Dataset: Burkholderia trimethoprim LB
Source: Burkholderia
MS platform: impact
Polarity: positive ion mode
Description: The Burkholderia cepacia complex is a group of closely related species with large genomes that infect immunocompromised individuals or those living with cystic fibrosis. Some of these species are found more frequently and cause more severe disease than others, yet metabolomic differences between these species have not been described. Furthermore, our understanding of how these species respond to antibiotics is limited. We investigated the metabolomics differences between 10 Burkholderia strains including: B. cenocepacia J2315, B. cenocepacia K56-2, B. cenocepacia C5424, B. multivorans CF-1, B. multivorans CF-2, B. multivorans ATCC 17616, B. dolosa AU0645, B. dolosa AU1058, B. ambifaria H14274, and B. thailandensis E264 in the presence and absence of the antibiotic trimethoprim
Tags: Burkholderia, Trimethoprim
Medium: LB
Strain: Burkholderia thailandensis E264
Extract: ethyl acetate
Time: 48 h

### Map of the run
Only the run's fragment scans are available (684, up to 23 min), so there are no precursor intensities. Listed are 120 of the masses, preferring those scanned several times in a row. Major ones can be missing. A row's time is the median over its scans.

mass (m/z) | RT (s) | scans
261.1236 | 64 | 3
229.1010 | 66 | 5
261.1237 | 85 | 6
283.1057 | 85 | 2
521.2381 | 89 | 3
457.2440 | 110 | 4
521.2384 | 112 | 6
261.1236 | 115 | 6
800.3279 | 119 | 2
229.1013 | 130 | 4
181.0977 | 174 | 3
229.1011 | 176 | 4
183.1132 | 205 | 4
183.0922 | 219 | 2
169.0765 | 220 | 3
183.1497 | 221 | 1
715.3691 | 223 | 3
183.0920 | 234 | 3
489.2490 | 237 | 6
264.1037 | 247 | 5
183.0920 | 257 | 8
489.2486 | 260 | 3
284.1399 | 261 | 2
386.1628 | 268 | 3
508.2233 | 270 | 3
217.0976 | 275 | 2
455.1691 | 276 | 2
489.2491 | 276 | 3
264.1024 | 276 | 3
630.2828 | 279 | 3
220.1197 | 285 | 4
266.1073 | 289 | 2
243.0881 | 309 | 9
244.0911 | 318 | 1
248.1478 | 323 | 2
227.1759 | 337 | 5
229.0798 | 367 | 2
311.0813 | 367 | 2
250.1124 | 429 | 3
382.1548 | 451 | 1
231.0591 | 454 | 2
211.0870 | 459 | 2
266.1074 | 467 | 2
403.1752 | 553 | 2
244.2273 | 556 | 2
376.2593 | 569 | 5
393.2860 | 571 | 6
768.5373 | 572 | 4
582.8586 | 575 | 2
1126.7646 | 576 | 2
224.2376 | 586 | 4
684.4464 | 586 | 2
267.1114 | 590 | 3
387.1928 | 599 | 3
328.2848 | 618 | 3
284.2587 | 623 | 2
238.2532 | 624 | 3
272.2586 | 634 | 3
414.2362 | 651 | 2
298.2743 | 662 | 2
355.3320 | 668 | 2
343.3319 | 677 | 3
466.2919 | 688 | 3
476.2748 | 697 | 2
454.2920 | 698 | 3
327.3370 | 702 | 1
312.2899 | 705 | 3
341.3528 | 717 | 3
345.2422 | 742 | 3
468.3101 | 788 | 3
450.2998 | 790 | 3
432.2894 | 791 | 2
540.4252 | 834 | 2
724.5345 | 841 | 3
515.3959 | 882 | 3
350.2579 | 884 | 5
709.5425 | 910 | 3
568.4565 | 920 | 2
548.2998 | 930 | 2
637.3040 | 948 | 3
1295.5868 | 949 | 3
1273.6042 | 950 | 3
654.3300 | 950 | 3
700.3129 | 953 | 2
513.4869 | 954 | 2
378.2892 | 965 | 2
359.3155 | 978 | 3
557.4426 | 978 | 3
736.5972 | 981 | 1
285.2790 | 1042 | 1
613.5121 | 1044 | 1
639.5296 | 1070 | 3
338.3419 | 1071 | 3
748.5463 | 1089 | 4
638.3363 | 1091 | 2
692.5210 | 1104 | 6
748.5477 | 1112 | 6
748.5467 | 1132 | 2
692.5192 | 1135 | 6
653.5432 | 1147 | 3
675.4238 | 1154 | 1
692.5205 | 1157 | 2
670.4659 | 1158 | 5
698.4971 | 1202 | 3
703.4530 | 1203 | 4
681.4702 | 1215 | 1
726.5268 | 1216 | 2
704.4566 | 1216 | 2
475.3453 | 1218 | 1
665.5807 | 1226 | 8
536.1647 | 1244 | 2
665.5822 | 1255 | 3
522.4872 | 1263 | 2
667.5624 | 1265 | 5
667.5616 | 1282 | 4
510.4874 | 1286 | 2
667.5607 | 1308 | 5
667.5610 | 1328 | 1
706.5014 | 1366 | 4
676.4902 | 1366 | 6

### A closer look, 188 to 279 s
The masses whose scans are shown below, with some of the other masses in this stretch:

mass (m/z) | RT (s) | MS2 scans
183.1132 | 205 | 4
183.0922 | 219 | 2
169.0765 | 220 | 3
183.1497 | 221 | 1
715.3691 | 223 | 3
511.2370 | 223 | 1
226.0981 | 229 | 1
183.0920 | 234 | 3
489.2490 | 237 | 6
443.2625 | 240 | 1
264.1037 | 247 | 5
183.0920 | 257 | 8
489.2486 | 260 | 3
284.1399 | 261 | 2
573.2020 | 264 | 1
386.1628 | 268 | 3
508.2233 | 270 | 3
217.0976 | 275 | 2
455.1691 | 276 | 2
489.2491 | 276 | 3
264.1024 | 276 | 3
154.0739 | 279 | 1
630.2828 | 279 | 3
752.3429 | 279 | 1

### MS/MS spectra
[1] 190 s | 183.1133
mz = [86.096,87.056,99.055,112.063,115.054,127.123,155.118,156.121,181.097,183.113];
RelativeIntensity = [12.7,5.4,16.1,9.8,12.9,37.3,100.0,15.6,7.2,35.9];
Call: C9H15N2O2+; most likely C9H14N2O2 as [M+H]+. No structure assigned.
Peaks: 183.113: C9H15N2O2+ precursor; 155.118: C8H15N2O+ loss of CO; 127.123: C7H15N2+ loss of C2O2; 99.055: C4H7N2O+ loss of C5H8O; 87.056: C3H7N2O+ loss of C6H8O; 86.096: C5H12N+ loss of C4H3NO2
Chance of each structure for C9H14N2O2 [M+H]+: Cyclo(dehydroala-Leu), C=C1NC(=O)C(CC(C)C)NC1=O 25%; Brevibactin B, CC=C1NC(=O)C(C(C)C)NC1=O 4%; none of these 71%

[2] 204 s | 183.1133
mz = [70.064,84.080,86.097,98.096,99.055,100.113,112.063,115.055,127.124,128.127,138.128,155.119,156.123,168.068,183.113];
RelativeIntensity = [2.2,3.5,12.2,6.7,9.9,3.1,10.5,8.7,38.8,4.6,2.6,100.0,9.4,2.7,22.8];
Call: C9H15N2O2+; most likely C9H14N2O2 as [M+H]+. No structure assigned.
Peaks: 183.113: C9H15N2O2+ precursor; 155.119: C8H15N2O+ loss of CO; 127.124: C7H15N2+ loss of C2O2; 99.055: C4H7N2O+ loss of C5H8O; 98.096: C6H12N+ loss of C3H3NO2; 86.097: C5H12N+ loss of C4H3NO2
Chance of each structure for C9H14N2O2 [M+H]+: Cyclo(dehydroala-Leu), C=C1NC(=O)C(CC(C)C)NC1=O 25%; Brevibactin B, CC=C1NC(=O)C(C(C)C)NC1=O 4%; none of these 71%

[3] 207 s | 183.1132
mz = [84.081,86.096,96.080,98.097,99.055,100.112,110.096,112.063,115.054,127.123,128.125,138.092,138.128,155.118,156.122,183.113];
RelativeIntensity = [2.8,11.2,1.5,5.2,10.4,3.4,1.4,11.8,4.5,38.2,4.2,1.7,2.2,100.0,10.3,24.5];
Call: C9H15N2O2+; most likely C9H14N2O2 as [M+H]+. No structure assigned.
Peaks: 183.113: C9H15N2O2+ precursor; 155.118: C8H15N2O+ loss of CO; 127.123: C7H15N2+ loss of C2O2; 99.055: C4H7N2O+ loss of C5H8O; 98.097: C6H12N+ loss of C3H3NO2; 86.096: C5H12N+ loss of C4H3NO2
Chance of each structure for C9H14N2O2 [M+H]+: Cyclo(dehydroala-Leu), C=C1NC(=O)C(CC(C)C)NC1=O 25%; Brevibactin B, CC=C1NC(=O)C(C(C)C)NC1=O 4%; none of these 71%

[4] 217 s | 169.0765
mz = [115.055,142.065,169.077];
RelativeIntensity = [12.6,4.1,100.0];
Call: [M+H]+ of C11H8N2; best candidate, uncertain: Norharman, c1ccc2c(c1)[nH]c1cnccc12.
Peaks: 169.077: C11H9N2+ precursor; 142.065: C10H8N+ loss of HCN; 115.055: C9H7+ loss of C2H2N2
Chance of each structure for C11H8N2 [M+H]+: Norharman, c1ccc2c(c1)[nH]c1cnccc12 54%; 5-Carboline, c1ccc2c(c1)[nH]c1ccncc12 4%; none of these 42%

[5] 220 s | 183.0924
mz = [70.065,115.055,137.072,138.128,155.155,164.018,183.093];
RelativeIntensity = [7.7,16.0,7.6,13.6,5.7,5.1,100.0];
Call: [M+H]+ of C12H10N2; best candidate, uncertain: Harman, Cc1nccc2c1[nH]c1ccccc12.

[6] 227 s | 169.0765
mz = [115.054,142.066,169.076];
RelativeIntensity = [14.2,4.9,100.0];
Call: [M+H]+ of C11H8N2; best candidate, uncertain: Norharman, c1ccc2c(c1)[nH]c1cnccc12.
Peaks: 169.076: C11H9N2+ precursor; 142.066: C10H8N+ loss of HCN; 115.054: C9H7+ loss of C2H2N2
Chance of each structure for C11H8N2 [M+H]+: Norharman, c1ccc2c(c1)[nH]c1cnccc12 54%; 5-Carboline, c1ccc2c(c1)[nH]c1ccncc12 4%; none of these 42%

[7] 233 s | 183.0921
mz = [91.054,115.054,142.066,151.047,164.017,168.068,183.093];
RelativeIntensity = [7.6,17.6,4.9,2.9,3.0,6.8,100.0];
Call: [M+H]+ of C12H10N2, probably Harman, Cc1nccc2c1[nH]c1ccccc12. Likely class: Harmala alkaloids.
Peaks: 183.093: C12H11N2+ precursor; 168.068: C11H8N2+•; 142.066: C10H8N+ loss of C2H3N; 115.054: C9H7+ loss of C3H4N2; 91.054: C7H7+ loss of C5H4N2
Chance of each structure for C12H10N2 [M+H]+: Harman, Cc1nccc2c1[nH]c1ccccc12 89%; none of these 11%

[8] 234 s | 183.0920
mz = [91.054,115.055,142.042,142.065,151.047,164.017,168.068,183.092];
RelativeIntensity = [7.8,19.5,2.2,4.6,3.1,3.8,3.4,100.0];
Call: [M+H]+ of C12H10N2, probably Harman, Cc1nccc2c1[nH]c1ccccc12. Likely class: Harmala alkaloids.
Peaks: 183.092: C12H11N2+ precursor; 168.068: C11H8N2+•; 142.065: C10H8N+ loss of C2H3N; 115.055: C9H7+ loss of C3H4N2; 91.054: C7H7+ loss of C5H4N2
Chance of each structure for C12H10N2 [M+H]+: Harman, Cc1nccc2c1[nH]c1ccccc12 90%; none of these 10%

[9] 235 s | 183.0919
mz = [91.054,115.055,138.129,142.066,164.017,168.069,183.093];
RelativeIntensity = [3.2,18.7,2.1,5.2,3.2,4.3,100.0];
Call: [M+H]+ of C12H10N2, probably Harman, Cc1nccc2c1[nH]c1ccccc12.
Peaks: 183.093: C12H11N2+ precursor; 168.069: C11H8N2+•; 142.066: C10H8N+ loss of C2H3N; 115.055: C9H7+ loss of C3H4N2; 91.054: C7H7+ loss of C5H4N2
Chance of each structure for C12H10N2 [M+H]+: Harman, Cc1nccc2c1[nH]c1ccccc12 89%; none of these 11%

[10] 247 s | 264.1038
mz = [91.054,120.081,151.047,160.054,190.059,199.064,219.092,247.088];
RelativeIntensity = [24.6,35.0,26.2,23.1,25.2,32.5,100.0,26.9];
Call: By mass alone: 91.054 C7H7+.

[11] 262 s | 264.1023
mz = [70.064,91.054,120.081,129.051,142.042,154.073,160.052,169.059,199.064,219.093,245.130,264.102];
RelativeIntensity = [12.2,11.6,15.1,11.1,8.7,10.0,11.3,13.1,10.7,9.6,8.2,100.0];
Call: Ion formula probably C17H14NO2+. A better scan would help confirm this.

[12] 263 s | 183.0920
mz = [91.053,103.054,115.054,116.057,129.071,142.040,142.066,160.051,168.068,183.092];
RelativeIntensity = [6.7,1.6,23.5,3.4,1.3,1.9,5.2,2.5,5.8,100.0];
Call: [M+H]+ of C12H10N2, probably Harman, Cc1nccc2c1[nH]c1ccccc12.
Peaks: 183.092: C12H11N2+ precursor; 168.068: C11H8N2+•; 142.066: C10H8N+ loss of C2H3N; 129.071: C10H9+ loss of C2H2N2; 115.054: C9H7+ loss of C3H4N2; 103.054: C8H7+ loss of C4H4N2
Chance of each structure for C12H10N2 [M+H]+: Harman, Cc1nccc2c1[nH]c1ccccc12 89%; none of these 11%

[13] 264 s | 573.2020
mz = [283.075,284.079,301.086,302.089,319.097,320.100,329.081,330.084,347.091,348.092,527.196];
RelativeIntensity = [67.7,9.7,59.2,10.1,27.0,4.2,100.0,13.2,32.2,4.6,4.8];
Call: Candidate ion formulas, none certain: C27H33N4O8S+, score 0.23.

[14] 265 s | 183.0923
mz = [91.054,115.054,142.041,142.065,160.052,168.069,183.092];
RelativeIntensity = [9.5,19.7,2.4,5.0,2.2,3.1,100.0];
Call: [M+H]+ of C12H10N2, probably Harman, Cc1nccc2c1[nH]c1ccccc12.
Peaks: 183.092: C12H11N2+ precursor; 168.069: C11H8N2+•; 142.065: C10H8N+ loss of C2H3N; 115.054: C9H7+ loss of C3H4N2; 91.054: C7H7+ loss of C5H4N2
Chance of each structure for C12H10N2 [M+H]+: Harman, Cc1nccc2c1[nH]c1ccccc12 86%; none of these 14%

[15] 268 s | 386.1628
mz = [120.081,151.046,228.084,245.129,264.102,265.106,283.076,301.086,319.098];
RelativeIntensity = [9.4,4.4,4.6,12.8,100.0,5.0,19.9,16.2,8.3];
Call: Ion formula probably C22H20N5O2+. May be an in-source fragment.
Peaks: 319.098: C21H11N4+; 301.086: C18H11N3O2+•; 264.102: C17H14NO2+ loss of C5H6N4; 120.081: C8H10N+

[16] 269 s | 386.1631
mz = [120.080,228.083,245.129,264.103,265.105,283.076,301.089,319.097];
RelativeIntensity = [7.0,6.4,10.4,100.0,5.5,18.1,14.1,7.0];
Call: Ion formula probably C22H20N5O2+. May be an in-source fragment.
Peaks: 264.103: C17H14NO2+ loss of C5H6N4

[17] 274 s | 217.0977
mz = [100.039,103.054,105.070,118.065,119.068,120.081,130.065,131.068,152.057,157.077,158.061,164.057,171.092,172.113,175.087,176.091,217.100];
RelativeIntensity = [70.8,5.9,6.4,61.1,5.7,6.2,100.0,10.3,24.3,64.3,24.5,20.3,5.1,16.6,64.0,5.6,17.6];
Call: [M+H]+ of C12H12N2O2, probably N-Acetyl-beta-oxotryptamine, CC(=O)NCC(=O)c1c[nH]c2ccccc12.
Peaks: 217.100: C12H13N2O2+ precursor; 175.087: C10H11N2O+ loss of C2H2O; 171.092: C11H11N2+ loss of CH2O2; 158.061: C10H8NO+ loss of C2H5NO; 157.077: C10H9N2+ loss of C2H4O2; 130.065: C9H8N+ indolylmethyl (quinolinium); 120.081: C8H10N+ loss of C4H3NO2; 118.065: C8H8N+ loss of C4H5NO2; 105.070: C8H9+ loss of C4H4N2O2; 103.054: C8H7+ loss of C4H6N2O2; 100.039: C4H6NO2+ loss of C8H7N
Chance of each structure for C12H12N2O2 [M+H]+: N-Acetyl-beta-oxotryptamine, CC(=O)NCC(=O)c1c[nH]c2ccccc12 71%; N-[(1S)-1-(1H-indol-3-yl)-2-oxoethyl]acetamide, CC(=O)NC(C=O)c1c[nH]c2ccccc12 4%; none of these 25%

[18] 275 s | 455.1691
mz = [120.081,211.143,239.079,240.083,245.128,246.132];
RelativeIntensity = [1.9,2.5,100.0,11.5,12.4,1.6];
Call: Elutes with scan 17, and together they fit one molecule, C12H12N2O2, as [M+H]+ there and [2M+Na]+ here. The ion is then C24H24N4NaO4+.
Peaks: 245.128: C14H17N2O2+; 239.079: C12H12N2NaO2+

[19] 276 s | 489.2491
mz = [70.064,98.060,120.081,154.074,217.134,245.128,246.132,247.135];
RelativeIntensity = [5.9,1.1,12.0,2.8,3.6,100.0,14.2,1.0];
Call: The ion is C28H33N4O4+.
Peaks: 245.128: C14H17N2O2+; 120.081: C8H10N+

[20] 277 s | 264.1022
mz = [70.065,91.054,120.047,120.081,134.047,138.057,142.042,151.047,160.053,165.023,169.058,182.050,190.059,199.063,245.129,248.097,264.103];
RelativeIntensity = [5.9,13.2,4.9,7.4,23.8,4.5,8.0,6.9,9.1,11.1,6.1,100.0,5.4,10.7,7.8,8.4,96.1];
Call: By mass alone: 134.047 C5H4N5+, 91.054 C7H7+, 70.065 C4H8N+.

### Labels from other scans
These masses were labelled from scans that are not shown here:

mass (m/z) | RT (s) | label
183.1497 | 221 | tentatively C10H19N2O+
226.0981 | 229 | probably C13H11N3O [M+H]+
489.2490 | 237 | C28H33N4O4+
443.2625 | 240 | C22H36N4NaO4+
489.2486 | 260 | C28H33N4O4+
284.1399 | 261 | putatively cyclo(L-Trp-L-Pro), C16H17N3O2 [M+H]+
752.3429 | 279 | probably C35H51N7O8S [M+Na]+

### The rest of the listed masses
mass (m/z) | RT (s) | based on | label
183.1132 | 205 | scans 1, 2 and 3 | probably C9H14N2O2 [M+H]+
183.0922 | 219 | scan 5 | tentatively Harman, C12H10N2 [M+H]+
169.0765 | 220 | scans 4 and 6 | tentatively Norharman, C11H8N2 [M+H]+
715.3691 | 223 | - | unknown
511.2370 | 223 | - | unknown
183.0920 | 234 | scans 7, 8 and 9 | likely Harman, C12H10N2 [M+H]+
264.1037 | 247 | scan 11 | tentatively C17H14NO2+
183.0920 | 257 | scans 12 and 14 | likely Harman, C12H10N2 [M+H]+
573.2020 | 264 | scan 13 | unknown
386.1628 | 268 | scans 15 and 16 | tentatively C22H20N5O2+
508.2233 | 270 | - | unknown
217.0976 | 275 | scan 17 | likely N-Acetyl-beta-oxotryptamine, C12H12N2O2 [M+H]+
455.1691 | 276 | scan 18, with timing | probably [2M+Na]+ of the molecule that gives 217.0976 (likely N-Acetyl-beta-oxotryptamine)
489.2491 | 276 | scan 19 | C28H33N4O4+
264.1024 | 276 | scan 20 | unknown
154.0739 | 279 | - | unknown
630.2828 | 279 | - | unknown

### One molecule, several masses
- At 275 s, 2 masses probably come from one molecule, likely N-Acetyl-beta-oxotryptamine (C12H12N2O2): 217.0976 [M+H]+ and 455.1691 [2M+Na]+.